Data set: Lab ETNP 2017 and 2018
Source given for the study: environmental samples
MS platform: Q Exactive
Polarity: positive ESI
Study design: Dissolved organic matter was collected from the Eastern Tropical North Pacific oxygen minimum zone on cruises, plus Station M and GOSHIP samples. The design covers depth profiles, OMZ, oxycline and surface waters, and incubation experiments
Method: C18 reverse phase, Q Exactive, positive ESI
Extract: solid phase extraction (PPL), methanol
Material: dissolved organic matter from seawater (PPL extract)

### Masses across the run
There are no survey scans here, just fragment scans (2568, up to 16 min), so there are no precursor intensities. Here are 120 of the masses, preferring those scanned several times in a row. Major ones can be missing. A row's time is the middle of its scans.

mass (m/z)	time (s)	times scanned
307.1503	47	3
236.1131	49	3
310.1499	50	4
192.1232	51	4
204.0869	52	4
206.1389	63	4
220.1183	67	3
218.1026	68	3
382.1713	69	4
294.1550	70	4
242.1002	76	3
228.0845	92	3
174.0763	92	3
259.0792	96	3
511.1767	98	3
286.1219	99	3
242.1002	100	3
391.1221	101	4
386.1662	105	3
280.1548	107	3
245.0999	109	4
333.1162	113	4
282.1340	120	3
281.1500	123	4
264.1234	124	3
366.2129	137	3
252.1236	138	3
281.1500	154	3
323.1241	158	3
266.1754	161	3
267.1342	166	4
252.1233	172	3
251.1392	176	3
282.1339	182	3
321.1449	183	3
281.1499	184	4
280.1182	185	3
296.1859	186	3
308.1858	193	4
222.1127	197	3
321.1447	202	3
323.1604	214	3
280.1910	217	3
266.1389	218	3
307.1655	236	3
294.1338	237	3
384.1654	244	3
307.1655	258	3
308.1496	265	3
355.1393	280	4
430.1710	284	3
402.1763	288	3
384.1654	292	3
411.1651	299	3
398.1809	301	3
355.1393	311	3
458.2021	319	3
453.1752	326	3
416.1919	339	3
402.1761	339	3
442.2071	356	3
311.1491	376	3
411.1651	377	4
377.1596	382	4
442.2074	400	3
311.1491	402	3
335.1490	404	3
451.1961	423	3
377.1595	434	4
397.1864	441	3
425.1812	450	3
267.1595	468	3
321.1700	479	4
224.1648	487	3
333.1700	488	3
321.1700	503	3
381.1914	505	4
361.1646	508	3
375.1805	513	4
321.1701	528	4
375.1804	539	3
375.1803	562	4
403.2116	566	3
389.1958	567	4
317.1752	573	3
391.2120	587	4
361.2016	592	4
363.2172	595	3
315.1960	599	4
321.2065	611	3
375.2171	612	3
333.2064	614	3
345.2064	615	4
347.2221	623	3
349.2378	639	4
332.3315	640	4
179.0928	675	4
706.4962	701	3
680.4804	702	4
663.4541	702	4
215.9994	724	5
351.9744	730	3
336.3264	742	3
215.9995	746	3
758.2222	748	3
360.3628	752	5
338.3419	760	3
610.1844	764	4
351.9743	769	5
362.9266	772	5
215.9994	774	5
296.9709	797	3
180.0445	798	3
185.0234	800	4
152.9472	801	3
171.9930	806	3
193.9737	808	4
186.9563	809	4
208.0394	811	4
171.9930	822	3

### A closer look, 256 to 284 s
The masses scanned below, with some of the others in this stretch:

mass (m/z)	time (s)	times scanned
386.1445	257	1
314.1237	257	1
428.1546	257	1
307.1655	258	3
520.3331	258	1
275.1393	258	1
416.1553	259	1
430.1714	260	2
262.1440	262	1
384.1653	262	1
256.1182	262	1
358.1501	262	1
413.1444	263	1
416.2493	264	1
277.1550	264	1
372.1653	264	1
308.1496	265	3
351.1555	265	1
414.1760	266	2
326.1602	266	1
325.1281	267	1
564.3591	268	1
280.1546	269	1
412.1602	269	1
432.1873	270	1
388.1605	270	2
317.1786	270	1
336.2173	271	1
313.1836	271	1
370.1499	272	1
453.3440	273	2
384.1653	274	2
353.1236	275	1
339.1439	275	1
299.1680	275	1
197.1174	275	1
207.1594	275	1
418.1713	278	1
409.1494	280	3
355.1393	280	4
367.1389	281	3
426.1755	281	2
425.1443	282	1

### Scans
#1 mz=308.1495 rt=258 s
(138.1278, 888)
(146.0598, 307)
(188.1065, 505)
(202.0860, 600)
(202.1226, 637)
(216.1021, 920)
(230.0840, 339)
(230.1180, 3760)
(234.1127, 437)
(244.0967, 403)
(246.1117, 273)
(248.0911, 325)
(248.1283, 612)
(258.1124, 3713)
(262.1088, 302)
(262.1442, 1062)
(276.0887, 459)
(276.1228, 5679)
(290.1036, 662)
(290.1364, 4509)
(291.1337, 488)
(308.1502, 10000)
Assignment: C16H22NO5+; most likely C16H21NO5 as [M+H]+. No structure assigned.
Peaks:
138.1278 C9H16N+ (loss of C7H6O5)
146.0598 C9H8NO+ (loss of C7H14O4)
188.1065 C12H14NO+ (loss of C4H8O4)
202.0860 C12H12NO2+ (loss of C4H10O3)
202.1226 C13H16NO+ (loss of C3H6O4)
216.1021 C13H14NO2+ (loss of C3H8O3)
230.1180 C14H16NO2+ (loss of C2H6O3)
234.1127 C13H16NO3+ (loss of C3H6O2)
244.0967 C14H14NO3+
248.1283 C14H18NO3+ (loss of C2H4O2)
258.1124 C15H16NO3+
262.1088 C14H16NO4+ (loss of C2H6O)
262.1442 C15H20NO3+ (loss of CH2O2)
276.1228 C15H18NO4+ (loss of CH4O)
308.1502 C16H22NO5+ (precursor)

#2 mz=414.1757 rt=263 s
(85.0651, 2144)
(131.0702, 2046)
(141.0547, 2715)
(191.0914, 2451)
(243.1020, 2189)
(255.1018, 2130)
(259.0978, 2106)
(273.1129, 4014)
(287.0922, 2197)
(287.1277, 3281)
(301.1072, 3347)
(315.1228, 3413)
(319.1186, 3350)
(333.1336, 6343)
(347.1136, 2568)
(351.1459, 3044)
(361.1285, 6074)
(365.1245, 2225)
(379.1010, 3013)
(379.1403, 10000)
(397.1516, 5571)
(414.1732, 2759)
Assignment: The ion is C19H28NO9+.
Peaks:
85.0651 C5H9O+
131.0702 C6H11O3+
141.0547 C7H9O3+
191.0914 C8H15O5+
255.1018 C16H15O3+
273.1129 C16H17O4+
287.0922 C16H15O5+
287.1277 C17H19O4+
301.1072 C17H17O5+
315.1228 C18H19O5+
319.1186 C17H19O6+
333.1336 C18H21O6+
347.1136 C18H19O7+
361.1285 C19H21O7+ (loss of 2 H2O + NH3)
365.1245 C18H21O8+
379.1403 C19H23O8+ (loss of H2O + NH3)
414.1732 C19H28NO9+ (precursor)

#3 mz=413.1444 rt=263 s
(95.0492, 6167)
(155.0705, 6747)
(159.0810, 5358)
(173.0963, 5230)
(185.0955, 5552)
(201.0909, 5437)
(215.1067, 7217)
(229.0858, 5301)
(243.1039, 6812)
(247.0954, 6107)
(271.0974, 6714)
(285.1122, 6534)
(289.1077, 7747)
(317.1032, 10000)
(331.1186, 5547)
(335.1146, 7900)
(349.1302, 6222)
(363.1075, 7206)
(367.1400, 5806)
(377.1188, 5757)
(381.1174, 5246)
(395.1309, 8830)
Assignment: C19H25O10+; most likely C19H24O10 as [M+H]+. No structure assigned.
Peaks:
95.0492 C6H7O+
155.0705 C8H11O3+
159.0810 C11H11O+
173.0963 C12H13O+
185.0955 C13H13O+
201.0909 C13H13O2+
215.1067 C14H15O2+ (loss of C5H10O8)
229.0858 C14H13O3+ (loss of C5H12O7)
271.0974 C16H15O4+
285.1122 C17H17O4+
289.1077 C16H17O5+ (loss of C3H8O5)
317.1032 C17H17O6+
331.1186 C18H19O6+
363.1075 C18H19O8+
367.1400 C18H23O8+ (loss of CH2O2)
381.1174 C18H21O9+ (loss of CH4O)

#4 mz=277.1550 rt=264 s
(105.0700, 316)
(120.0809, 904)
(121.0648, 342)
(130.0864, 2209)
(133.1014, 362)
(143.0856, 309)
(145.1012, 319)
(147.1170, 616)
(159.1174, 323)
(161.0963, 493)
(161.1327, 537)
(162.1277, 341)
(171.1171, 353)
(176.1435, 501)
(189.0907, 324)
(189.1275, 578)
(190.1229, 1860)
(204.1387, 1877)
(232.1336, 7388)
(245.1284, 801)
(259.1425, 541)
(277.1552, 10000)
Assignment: The ion is C15H21N2O3+.
Peaks:
105.0700 C8H9+ (loss of C7H12N2O3)
120.0809 C8H10N+ (loss of C7H11NO3)
121.0648 C8H9O+ (loss of C7H12N2O2)
130.0864 C6H12NO2+ (loss of C9H9NO)
133.1014 C10H13+ (loss of C5H8N2O3)
143.0856 C11H11+ (loss of C4H10N2O3)
145.1012 C11H13+ (loss of C4H8N2O3)
147.1170 C11H15+ (loss of C4H6N2O3)
159.1174 C12H15+ (loss of C3H6N2O3)
161.0963 C11H13O+ (loss of C4H8N2O2)
161.1327 C12H17+ (loss of C3H4N2O3)
162.1277 C11H16N+ (loss of C4H5NO3)
171.1171 C13H15+ (loss of C2H6N2O3)
176.1435 C12H18N+ (loss of C3H3NO3)
189.0907 C12H13O2+ (loss of C3H8N2O)
189.1275 C13H17O+ (loss of C2H4N2O2)
190.1229 C12H16NO+ (loss of C3H5NO2)
204.1387 C13H18NO+ (loss of C2H3NO2)
232.1336 C14H18NO2+ (loss of CH3NO)
245.1284 C14H17N2O2+ (loss of CH4O)
277.1552 C15H21N2O3+ (precursor)

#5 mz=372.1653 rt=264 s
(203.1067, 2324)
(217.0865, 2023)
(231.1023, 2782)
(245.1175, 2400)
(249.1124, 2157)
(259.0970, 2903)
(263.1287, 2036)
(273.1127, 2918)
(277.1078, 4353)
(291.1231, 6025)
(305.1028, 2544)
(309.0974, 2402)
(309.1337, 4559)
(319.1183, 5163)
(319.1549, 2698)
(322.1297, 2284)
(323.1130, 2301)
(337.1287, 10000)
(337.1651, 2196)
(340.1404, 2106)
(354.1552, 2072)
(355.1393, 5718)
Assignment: The ion is C17H26NO8+.
Peaks:
203.1067 C13H15O2+ (loss of C4H11NO6)
231.1023 C14H15O3+
245.1175 C15H17O3+
249.1124 C14H17O4+ (loss of C3H9NO4)
259.0970 C15H15O4+
263.1287 C15H19O4+ (loss of C2H7NO4)
273.1127 C16H17O4+
277.1078 C15H17O5+
291.1231 C16H19O5+
305.1028 C16H17O6+
309.0974 C15H17O7+
309.1337 C16H21O6+ (loss of CH5NO2)
319.1183 C17H19O6+ (loss of 2 H2O + NH3)
322.1297 C16H20NO6+
323.1130 C16H19O7+
337.1287 C17H21O7+ (loss of H2O + NH3)
340.1404 C16H22NO7+ (loss of CH4O)
354.1552 C17H24NO7+ (loss of H2O)
355.1393 C17H23O8+ (loss of NH3)

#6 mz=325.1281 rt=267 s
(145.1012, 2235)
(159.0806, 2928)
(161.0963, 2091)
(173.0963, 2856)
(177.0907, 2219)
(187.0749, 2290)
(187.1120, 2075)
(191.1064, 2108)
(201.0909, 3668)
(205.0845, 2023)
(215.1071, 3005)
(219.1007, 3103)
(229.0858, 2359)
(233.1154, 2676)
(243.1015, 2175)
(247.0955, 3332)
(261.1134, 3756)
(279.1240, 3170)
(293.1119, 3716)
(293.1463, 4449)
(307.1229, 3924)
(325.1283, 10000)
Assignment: The ion is C16H21O7+.
Peaks:
145.1012 C11H13+ (loss of C5H8O7)
159.0806 C11H11O+ (loss of C5H10O6)
161.0963 C11H13O+ (loss of C5H8O6)
173.0963 C12H13O+ (loss of C4H8O6)
177.0907 C11H13O2+ (loss of C5H8O5)
187.0749 C12H11O2+ (loss of C4H10O5)
187.1120 C13H15O+ (loss of C3H6O6)
191.1064 C12H15O2+ (loss of C4H6O5)
201.0909 C13H13O2+ (loss of C3H8O5)
215.1071 C14H15O2+ (loss of C2H6O5)
229.0858 C14H13O3+
243.1015 C15H15O3+
261.1134 C15H17O4+ (loss of CH2O2 + H2O)
279.1240 C15H19O5+ (loss of CH2O2)
325.1283 C16H21O7+ (precursor)

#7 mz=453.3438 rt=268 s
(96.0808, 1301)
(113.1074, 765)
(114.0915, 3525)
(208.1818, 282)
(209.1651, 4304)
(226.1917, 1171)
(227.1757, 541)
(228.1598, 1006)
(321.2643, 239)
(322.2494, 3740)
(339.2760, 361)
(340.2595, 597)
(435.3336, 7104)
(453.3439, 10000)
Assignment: The ion is C24H45N4O4+.
Peaks:
96.0808 C6H10N+
113.1074 C6H13N2+
114.0915 C6H12NO+
209.1651 C12H21N2O+
226.1917 C12H24N3O+
227.1757 C12H23N2O2+
228.1598 C12H22NO3+
322.2494 C18H32N3O2+ (loss of C6H13NO2)
339.2760 C18H35N4O2+ (loss of C6H10O2)
340.2595 C18H34N3O3+ (loss of C6H11NO)
435.3336 C24H43N4O3+ (loss of H2O)
453.3439 C24H45N4O4+ (precursor)

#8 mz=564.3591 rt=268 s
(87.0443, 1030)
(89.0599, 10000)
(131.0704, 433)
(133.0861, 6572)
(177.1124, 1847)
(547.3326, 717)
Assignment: Putatively dodecaethylene glycol (C24H50O13, [M+NH4]+): OCCOCCOCCOCCOCCOCCOCCOCCOCCOCCOCCOCCO.
Peaks:
87.0443 C4H7O2+
89.0599 C4H9O2+ (*CCOCCO)
131.0704 C6H11O3+
133.0861 C6H13O3+ (*CCOCCOCCO)
177.1124 C8H17O4+ (*CCOCCOCCOCCO)
547.3326 C24H51O13+ (loss of NH3)

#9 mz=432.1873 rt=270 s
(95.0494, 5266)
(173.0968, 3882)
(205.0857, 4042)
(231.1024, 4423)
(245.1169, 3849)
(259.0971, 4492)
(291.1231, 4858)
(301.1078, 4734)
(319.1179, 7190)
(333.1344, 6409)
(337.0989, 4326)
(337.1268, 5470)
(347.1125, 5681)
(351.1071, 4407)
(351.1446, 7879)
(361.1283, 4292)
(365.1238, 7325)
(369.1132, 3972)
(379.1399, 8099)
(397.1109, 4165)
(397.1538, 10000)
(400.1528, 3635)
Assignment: Ion formula probably C19H30NO10+.
Peaks:
95.0494 C6H7O+
173.0968 C12H13O+
205.0857 C12H13O3+
231.1024 C14H15O3+
291.1231 C16H19O5+
301.1078 C17H17O5+
319.1179 C17H19O6+
333.1344 C18H21O6+
347.1125 C18H19O7+
351.1071 C17H19O8+
351.1446 C18H23O7+
361.1283 C19H21O7+
365.1238 C18H21O8+
379.1399 C19H23O8+ (loss of 2 H2O + NH3)

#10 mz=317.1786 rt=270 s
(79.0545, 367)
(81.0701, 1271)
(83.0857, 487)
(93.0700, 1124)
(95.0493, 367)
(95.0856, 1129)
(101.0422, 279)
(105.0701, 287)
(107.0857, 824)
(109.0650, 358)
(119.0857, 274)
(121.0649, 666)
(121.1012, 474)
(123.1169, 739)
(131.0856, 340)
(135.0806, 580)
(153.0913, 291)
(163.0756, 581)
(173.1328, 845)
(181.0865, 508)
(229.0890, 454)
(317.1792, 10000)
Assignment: Tentative formulas, best first: C16H29O4S+, score 0.52. Top candidate: [M+H]+ of C16H28O4S. Under C16H29O4S+: assigned ions: 229.0890 C11H17O3S+, 181.0865 C10H13O3+, 173.1328 C13H17+, 163.0756 C10H11O2+, 153.0913 C9H13O2+, 135.0806 C9H11O+, 131.0856 C10H11+, 123.1169 C9H15+, 121.1012 C9H13+, 121.0649 C8H9O+, 119.0857 C9H11+, 109.0650 C7H9O+, 107.0857 C8H11+, 105.0701 C8H9+, 101.0422 C5H9S+, 95.0856 C7H11+, 95.0493 C6H7O+, 93.0700 C7H9+, 83.0857 C6H11+, 81.0701 C6H9+, 79.0545 C6H7+. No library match.

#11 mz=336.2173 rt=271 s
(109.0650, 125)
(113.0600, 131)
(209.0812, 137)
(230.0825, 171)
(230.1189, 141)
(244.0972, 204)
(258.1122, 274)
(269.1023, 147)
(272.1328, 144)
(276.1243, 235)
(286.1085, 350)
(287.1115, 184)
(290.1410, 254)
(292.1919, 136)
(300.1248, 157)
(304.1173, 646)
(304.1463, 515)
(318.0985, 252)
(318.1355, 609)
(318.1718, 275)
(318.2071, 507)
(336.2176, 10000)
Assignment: The ion is C19H30NO4+. This scan alone may not settle the call.

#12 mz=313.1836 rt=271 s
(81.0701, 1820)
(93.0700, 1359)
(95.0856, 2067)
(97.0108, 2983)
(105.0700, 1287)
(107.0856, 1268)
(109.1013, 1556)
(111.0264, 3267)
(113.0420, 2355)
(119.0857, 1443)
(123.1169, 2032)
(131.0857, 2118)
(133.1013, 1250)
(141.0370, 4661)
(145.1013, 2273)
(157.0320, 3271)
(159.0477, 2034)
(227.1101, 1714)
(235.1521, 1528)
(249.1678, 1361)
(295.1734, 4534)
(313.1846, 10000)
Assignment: Ion formula probably C17H29O3S+.
Peaks:
81.0701 C6H9+
93.0700 C7H9+
95.0856 C7H11+
97.0108 C5H5S+
105.0700 C8H9+
107.0856 C8H11+
109.1013 C8H13+
111.0264 C6H7S+
113.0420 C6H9S+
119.0857 C9H11+ (loss of C8H18O3S)
123.1169 C9H15+ (loss of C8H14O3S)
131.0857 C10H11+
133.1013 C10H13+ (loss of C7H16O3S)
141.0370 C7H9OS+ (loss of C10H20O2)
145.1013 C11H13+
157.0320 C7H9O2S+ (loss of C10H20O)
159.0477 C7H11O2S+ (loss of C10H18O)
227.1101 C12H19O2S+ (loss of C5H10O)
235.1521 C15H23S+ (loss of C2H6O3)
249.1678 C16H25S+ (loss of CH2O2 + H2O)
295.1734 C17H27O2S+ (loss of H2O)
313.1846 C17H29O3S+ (precursor)

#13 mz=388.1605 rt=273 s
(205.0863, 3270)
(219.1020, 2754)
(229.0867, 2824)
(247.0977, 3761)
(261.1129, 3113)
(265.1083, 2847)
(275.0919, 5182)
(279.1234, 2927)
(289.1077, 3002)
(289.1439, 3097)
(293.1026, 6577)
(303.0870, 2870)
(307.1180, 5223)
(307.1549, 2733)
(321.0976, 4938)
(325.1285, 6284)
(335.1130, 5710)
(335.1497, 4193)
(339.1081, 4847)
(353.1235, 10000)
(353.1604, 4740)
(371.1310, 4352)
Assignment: C17H26NO9+; most likely C17H22O9 as [M+NH4]+. No structure assigned.
Peaks:
205.0863 C12H13O3+ (loss of C5H13NO6)
219.1020 C13H15O3+ (loss of C4H11NO6)
229.0867 C14H13O3+
247.0977 C14H15O4+
261.1129 C15H17O4+
265.1083 C14H17O5+ (loss of C3H9NO4)
275.0919 C15H15O5+
279.1234 C15H19O5+ (loss of C2H7NO4)
289.1077 C16H17O5+
293.1026 C15H17O6+
303.0870 C16H15O6+
307.1180 C16H19O6+
321.0976 C16H17O7+
325.1285 C16H21O7+ (loss of CH5NO2)
335.1130 C17H19O7+ (loss of 2 H2O + NH3)
339.1081 C16H19O8+
353.1235 C17H21O8+ (loss of H2O + NH3)

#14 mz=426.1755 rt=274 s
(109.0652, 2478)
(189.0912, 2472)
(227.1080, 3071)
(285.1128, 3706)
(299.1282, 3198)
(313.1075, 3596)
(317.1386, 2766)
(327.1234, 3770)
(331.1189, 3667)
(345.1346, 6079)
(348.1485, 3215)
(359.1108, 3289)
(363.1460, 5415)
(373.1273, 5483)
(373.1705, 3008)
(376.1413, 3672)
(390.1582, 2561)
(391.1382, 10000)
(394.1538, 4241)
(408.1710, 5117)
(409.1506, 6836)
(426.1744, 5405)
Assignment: C20H28NO9+; most likely C20H24O9 as [M+NH4]+. No structure assigned.
Peaks:
109.0652 C7H9O+
189.0912 C12H13O2+
227.1080 C15H15O2+ (loss of C5H13NO7)
285.1128 C17H17O4+
299.1282 C18H19O4+
313.1075 C18H17O5+
317.1386 C18H21O5+ (loss of C2H7NO4)
327.1234 C19H19O5+
331.1189 C18H19O6+
345.1346 C19H21O6+
391.1382 C20H23O8+ (loss of H2O + NH3)
409.1506 C20H25O9+ (loss of NH3)
426.1744 C20H28NO9+ (precursor)

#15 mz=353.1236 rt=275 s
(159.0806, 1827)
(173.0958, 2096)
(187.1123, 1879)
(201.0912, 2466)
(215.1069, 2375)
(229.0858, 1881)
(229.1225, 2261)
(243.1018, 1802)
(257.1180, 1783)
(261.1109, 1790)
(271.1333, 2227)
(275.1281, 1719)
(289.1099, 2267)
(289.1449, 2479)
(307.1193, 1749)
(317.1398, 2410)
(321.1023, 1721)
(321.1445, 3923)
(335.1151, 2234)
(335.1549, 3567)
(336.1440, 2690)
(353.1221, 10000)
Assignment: Appears at about the same time as scan 13, and together they fit one molecule, C17H22O9, as [M+NH4]+ there and [M+H-H2O]+ here. So this ion is probably C17H21O8+.
Peaks:
159.0806 C11H11O+ (loss of C6H10O7)
173.0958 C12H13O+ (loss of C5H8O7)
187.1123 C13H15O+ (loss of C4H6O7)
201.0912 C13H13O2+ (loss of C4H8O6)
215.1069 C14H15O2+ (loss of C3H6O6)
229.0858 C14H13O3+ (loss of C3H8O5)
229.1225 C15H17O2+ (loss of C2H4O6)
243.1018 C15H15O3+ (loss of C2H6O5)
257.1180 C16H17O3+ (loss of CH4O5)
275.1281 C16H19O4+ (loss of CH2O4)
307.1193 C16H19O6+ (loss of CH2O2)
353.1221 C17H21O8+ (precursor)

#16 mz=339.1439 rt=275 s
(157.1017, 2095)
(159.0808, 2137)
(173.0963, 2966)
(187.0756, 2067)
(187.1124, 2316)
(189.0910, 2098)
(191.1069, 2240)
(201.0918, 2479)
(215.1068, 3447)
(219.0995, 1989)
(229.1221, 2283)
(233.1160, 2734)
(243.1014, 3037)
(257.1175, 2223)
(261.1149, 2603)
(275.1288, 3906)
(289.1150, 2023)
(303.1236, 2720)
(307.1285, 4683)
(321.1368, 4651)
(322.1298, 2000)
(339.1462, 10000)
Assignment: C17H23O7+; most likely C17H22O7 as [M+H]+. No structure assigned.
Peaks:
157.1017 C12H13+ (loss of C5H10O7)
159.0808 C11H11O+ (loss of C6H12O6)
173.0963 C12H13O+ (loss of C5H10O6)
187.0756 C12H11O2+ (loss of C5H12O5)
187.1124 C13H15O+ (loss of C4H8O6)
189.0910 C12H13O2+ (loss of C5H10O5)
191.1069 C12H15O2+ (loss of C5H8O5)
201.0918 C13H13O2+ (loss of C4H10O5)
215.1068 C14H15O2+ (loss of C3H8O5)
229.1221 C15H17O2+ (loss of C2H6O5)
243.1014 C15H15O3+
257.1175 C16H17O3+
275.1288 C16H19O4+ (loss of CH2O2 + H2O)
303.1236 C17H19O5+ (loss of 2 H2O)
339.1462 C17H23O7+ (precursor)

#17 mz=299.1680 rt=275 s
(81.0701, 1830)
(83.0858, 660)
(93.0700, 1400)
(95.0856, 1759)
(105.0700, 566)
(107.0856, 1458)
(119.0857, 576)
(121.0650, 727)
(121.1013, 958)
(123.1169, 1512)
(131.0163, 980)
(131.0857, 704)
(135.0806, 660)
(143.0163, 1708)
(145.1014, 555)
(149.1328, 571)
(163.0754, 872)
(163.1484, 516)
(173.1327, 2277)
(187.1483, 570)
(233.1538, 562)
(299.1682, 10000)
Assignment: Ion formula probably C16H27O3S+.
Peaks:
81.0701 C6H9+
83.0858 C6H11+
93.0700 C7H9+
95.0856 C7H11+
105.0700 C8H9+ (loss of C8H18O3S)
107.0856 C8H11+ (loss of C8H16O3S)
119.0857 C9H11+ (loss of C7H16O3S)
121.0650 C8H9O+ (loss of C8H18O2S)
121.1013 C9H13+ (loss of C7H14O3S)
123.1169 C9H15+ (loss of C7H12O3S)
131.0163 C5H7O2S+ (loss of C11H20O)
131.0857 C10H11+
135.0806 C9H11O+ (loss of C7H16O2S)
143.0163 C6H7O2S+ (loss of C10H20O)
145.1014 C11H13+
149.1328 C11H17+ (loss of C5H10O3S)
163.0754 C10H11O2+
163.1484 C12H19+ (loss of C4H8O3S)
173.1327 C13H17+
187.1483 C14H19+
233.1538 C15H21O2+
299.1682 C16H27O3S+ (precursor)

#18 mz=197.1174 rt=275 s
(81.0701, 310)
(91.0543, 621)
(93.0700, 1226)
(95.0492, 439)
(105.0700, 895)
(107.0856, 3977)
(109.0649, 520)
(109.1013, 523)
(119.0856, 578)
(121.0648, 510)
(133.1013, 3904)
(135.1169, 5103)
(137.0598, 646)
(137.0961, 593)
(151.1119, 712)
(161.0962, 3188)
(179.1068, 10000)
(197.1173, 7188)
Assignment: [M+H]+, C11H16O3, CC1(C)CC(O)CC2(C)OC(=O)C=C12, Loliolide [level 2].
Peaks:
81.0701 C6H9+ (loss of C5H8O3)
91.0543 C7H7+ (loss of C4H10O3)
93.0700 C7H9+ (loss of C4H8O3)
95.0492 C6H7O+ (loss of C5H10O2)
105.0700 C8H9+ (loss of C3H8O3)
107.0856 C8H11+ (loss of C3H6O3)
109.0649 C7H9O+ (loss of C4H8O2)
109.1013 C8H13+ (loss of C3H4O3)
119.0856 C9H11+ (loss of C2H6O3)
121.0648 C8H9O+ (loss of C3H8O2)
133.1013 C10H13+ (loss of CH2O2 + H2O)
135.1169 C10H15+ (loss of CH2O3)
137.0598 C8H9O2+ (loss of C3H8O)
137.0961 C9H13O+ (loss of C2H4O2)
151.1119 C10H15O+ (loss of CH2O2)
161.0962 C11H13O+ (loss of 2 H2O)
179.1068 C11H15O2+ (loss of H2O)
197.1173 C11H17O3+ (precursor)

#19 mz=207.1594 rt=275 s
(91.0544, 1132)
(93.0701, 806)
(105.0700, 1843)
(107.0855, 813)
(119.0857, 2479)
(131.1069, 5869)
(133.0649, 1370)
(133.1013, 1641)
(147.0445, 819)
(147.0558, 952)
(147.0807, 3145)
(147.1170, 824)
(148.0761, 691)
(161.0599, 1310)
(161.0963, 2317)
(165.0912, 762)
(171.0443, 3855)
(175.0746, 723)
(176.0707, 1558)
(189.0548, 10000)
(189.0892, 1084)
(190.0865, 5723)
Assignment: C10H23O4+; most likely C10H22O4 as [M+H]+. No structure assigned. Some main peaks are unassigned, so the spectrum may be mixed.

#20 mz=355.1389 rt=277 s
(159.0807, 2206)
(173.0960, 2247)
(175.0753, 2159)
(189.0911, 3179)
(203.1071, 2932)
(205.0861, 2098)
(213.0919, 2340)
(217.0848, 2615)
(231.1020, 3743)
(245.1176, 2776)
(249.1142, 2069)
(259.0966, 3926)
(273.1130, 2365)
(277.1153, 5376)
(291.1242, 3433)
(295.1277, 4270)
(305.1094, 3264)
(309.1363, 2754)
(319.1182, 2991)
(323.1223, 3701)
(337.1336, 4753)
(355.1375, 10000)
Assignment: C17H23O8+; most likely C17H22O8 as [M+H]+. No structure assigned.
Peaks:
159.0807 C11H11O+ (loss of C6H12O7)
173.0960 C12H13O+ (loss of C5H10O7)
175.0753 C11H11O2+ (loss of C6H12O6)
189.0911 C12H13O2+ (loss of C5H10O6)
203.1071 C13H15O2+ (loss of C4H8O6)
205.0861 C12H13O3+ (loss of C5H10O5)
213.0919 C14H13O2+
231.1020 C14H15O3+ (loss of C3H8O5)
245.1176 C15H17O3+ (loss of C2H6O5)
259.0966 C15H15O4+
273.1130 C16H17O4+
291.1242 C16H19O5+ (loss of CH2O2 + H2O)
319.1182 C17H19O6+ (loss of 2 H2O)
355.1375 C17H23O8+ (precursor)

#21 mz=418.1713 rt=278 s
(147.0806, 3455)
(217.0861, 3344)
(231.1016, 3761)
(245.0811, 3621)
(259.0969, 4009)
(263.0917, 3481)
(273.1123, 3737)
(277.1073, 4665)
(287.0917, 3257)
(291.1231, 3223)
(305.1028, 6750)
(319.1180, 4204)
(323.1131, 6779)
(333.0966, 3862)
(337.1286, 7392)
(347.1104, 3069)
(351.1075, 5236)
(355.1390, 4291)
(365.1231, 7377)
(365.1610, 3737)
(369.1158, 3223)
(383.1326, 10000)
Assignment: C18H28NO10+; most likely C18H24O10 as [M+NH4]+. No structure assigned.
Peaks:
147.0806 C10H11O+
217.0861 C13H13O3+
259.0969 C15H15O4+
273.1123 C16H17O4+
277.1073 C15H17O5+
287.0917 C16H15O5+
291.1231 C16H19O5+
305.1028 C16H17O6+
319.1180 C17H19O6+
323.1131 C16H19O7+
333.0966 C17H17O7+
337.1286 C17H21O7+
351.1075 C17H19O8+
355.1390 C17H23O8+ (loss of CH5NO2)
365.1231 C18H21O8+ (loss of 2 H2O + NH3)

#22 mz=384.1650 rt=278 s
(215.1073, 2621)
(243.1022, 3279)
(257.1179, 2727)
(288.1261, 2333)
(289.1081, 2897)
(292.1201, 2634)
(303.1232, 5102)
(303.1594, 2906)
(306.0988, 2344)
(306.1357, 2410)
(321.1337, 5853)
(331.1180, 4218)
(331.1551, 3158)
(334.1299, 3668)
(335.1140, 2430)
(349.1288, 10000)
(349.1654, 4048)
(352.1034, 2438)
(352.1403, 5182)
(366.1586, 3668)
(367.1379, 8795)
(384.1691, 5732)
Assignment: The ion is C18H26NO8+.
Peaks:
215.1073 C14H15O2+ (loss of C4H11NO6)
243.1022 C15H15O3+
257.1179 C16H17O3+
289.1081 C16H17O5+
303.1232 C17H19O5+
306.0988 C15H16NO6+
321.1337 C17H21O6+ (loss of CH5NO2)
331.1180 C18H19O6+ (loss of 2 H2O + NH3)
334.1299 C17H20NO6+
335.1140 C17H19O7+
349.1288 C18H21O7+ (loss of H2O + NH3)
352.1403 C17H22NO7+ (loss of CH4O)
384.1691 C18H26NO8+ (precursor)

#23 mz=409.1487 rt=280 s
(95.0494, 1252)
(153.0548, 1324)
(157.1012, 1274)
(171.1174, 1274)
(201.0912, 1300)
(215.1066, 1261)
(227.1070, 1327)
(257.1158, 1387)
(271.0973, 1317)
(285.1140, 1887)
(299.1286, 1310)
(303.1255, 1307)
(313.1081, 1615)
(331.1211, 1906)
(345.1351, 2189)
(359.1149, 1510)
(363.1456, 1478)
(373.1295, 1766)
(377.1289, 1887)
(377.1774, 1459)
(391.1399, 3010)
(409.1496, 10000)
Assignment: C20H25O9+; most likely C20H24O9 as [M+H]+. No structure assigned.
Peaks:
95.0494 C6H7O+
153.0548 C8H9O3+
157.1012 C12H13+
171.1174 C13H15+
201.0912 C13H13O2+
215.1066 C14H15O2+ (loss of C6H10O7)
227.1070 C15H15O2+ (loss of C5H10O7)
271.0973 C16H15O4+ (loss of C4H10O5)
299.1286 C18H19O4+ (loss of C2H6O5)
313.1081 C18H17O5+
345.1351 C19H21O6+ (loss of CH2O2 + H2O)
363.1456 C19H23O7+ (loss of CH2O2)
373.1295 C20H21O7+ (loss of 2 H2O)
391.1399 C20H23O8+ (loss of H2O)
409.1496 C20H25O9+ (precursor)

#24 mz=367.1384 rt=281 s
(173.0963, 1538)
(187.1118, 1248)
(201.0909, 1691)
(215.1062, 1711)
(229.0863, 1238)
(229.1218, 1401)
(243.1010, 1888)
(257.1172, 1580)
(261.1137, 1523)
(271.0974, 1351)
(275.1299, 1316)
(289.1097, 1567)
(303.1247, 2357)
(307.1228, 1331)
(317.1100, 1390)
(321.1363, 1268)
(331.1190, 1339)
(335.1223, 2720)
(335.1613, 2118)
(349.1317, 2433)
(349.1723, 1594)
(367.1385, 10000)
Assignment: C18H23O8+; most likely C18H22O8 as [M+H]+. No structure assigned.
Peaks:
173.0963 C12H13O+ (loss of C6H10O7)
187.1118 C13H15O+ (loss of C5H8O7)
201.0909 C13H13O2+ (loss of C5H10O6)
215.1062 C14H15O2+ (loss of C4H8O6)
229.0863 C14H13O3+ (loss of C4H10O5)
229.1218 C15H17O2+ (loss of C3H6O6)
243.1010 C15H15O3+ (loss of C3H8O5)
257.1172 C16H17O3+ (loss of C2H6O5)
271.0974 C16H15O4+
331.1190 C18H19O6+ (loss of 2 H2O)
367.1385 C18H23O8+ (precursor)

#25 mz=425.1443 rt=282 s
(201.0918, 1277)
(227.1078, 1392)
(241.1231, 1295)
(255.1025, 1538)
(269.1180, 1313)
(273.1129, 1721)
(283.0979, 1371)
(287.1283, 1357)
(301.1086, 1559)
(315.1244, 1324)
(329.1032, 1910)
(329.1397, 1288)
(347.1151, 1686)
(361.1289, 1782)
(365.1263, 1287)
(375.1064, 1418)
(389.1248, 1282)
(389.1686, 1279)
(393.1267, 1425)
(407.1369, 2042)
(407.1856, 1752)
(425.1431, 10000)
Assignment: Ion formula probably C20H25O10+.
Peaks:
201.0918 C13H13O2+
227.1078 C15H15O2+ (loss of C5H10O8)
241.1231 C16H17O2+ (loss of C4H8O8)
255.1025 C16H15O3+ (loss of C4H10O7)
269.1180 C17H17O3+ (loss of C3H8O7)
273.1129 C16H17O4+ (loss of C4H8O6)
283.0979 C17H15O4+
287.1283 C17H19O4+ (loss of C3H6O6)
301.1086 C17H17O5+ (loss of C3H8O5)
329.1032 C18H17O6+
329.1397 C19H21O5+ (loss of CH4O5)
361.1289 C19H21O7+ (loss of CH2O2 + H2O)
389.1248 C20H21O8+ (loss of 2 H2O)
425.1431 C20H25O10+ (precursor)

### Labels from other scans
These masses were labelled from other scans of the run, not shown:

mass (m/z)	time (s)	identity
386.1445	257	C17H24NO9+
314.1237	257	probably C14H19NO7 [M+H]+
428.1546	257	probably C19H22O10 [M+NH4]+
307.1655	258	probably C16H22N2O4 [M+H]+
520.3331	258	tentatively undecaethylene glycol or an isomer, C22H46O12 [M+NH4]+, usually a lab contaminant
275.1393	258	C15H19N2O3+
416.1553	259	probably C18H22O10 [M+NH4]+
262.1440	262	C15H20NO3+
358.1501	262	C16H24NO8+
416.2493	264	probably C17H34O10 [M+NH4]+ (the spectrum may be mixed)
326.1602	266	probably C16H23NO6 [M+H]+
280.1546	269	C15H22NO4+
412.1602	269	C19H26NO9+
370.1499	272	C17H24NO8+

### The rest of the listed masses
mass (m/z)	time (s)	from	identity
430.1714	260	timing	probably [M+NH4]+ of the molecule that gives 413.1444 (C19H24O10)
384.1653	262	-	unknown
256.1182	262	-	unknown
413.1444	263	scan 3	probably C19H24O10 [M+H]+
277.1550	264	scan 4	C15H21N2O3+
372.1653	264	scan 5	C17H26NO8+
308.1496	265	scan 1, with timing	probably [M+H-H2O]+ of the molecule that gives 326.1602 (C16H23NO6)
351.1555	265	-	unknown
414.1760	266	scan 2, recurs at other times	C19H28NO9+ (perhaps background, or a peak's tail)
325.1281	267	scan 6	C16H21O7+
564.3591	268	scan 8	putatively dodecaethylene glycol, C24H50O13 [M+NH4]+, usually a lab contaminant
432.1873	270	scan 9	tentatively C19H30NO10+
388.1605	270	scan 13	probably C17H22O9 [M+NH4]+
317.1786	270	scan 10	unknown
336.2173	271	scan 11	probably C19H30NO4+
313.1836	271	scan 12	tentatively C17H29O3S+
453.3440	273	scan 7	C24H45N4O4+
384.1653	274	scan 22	C18H26NO8+
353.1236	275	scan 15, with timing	probably [M+H-H2O]+ of the molecule that gives 388.1605 (C17H22O9)
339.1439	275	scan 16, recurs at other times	probably C17H22O7 [M+H]+ (perhaps background, or a peak's tail)
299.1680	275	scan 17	tentatively C16H27O3S+
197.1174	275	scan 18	putatively Loliolide, C11H16O3 [M+H]+
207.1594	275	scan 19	probably C10H22O4 [M+H]+ (the spectrum may be mixed)
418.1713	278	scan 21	probably C18H24O10 [M+NH4]+
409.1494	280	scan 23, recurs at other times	probably C20H24O9 [M+H]+ (perhaps background, or a peak's tail)
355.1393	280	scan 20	probably C17H22O8 [M+H]+
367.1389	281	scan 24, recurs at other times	probably C18H22O8 [M+H]+ (perhaps background, or a peak's tail)
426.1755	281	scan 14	probably C20H24O9 [M+NH4]+
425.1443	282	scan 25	tentatively C20H25O10+

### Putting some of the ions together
- At 263 s, 2 masses probably come from one molecule, C19H24O10: 413.1444 [M+H]+ and 430.1714 [M+NH4]+.
- At 266 s, 2 masses probably come from one molecule, C16H23NO6: 326.1602 [M+H]+ and 308.1496 [M+H-H2O]+.
- At 270 s, 2 masses probably come from one molecule, C17H22O9: 388.1605 [M+NH4]+ and 353.1236 [M+H-H2O]+.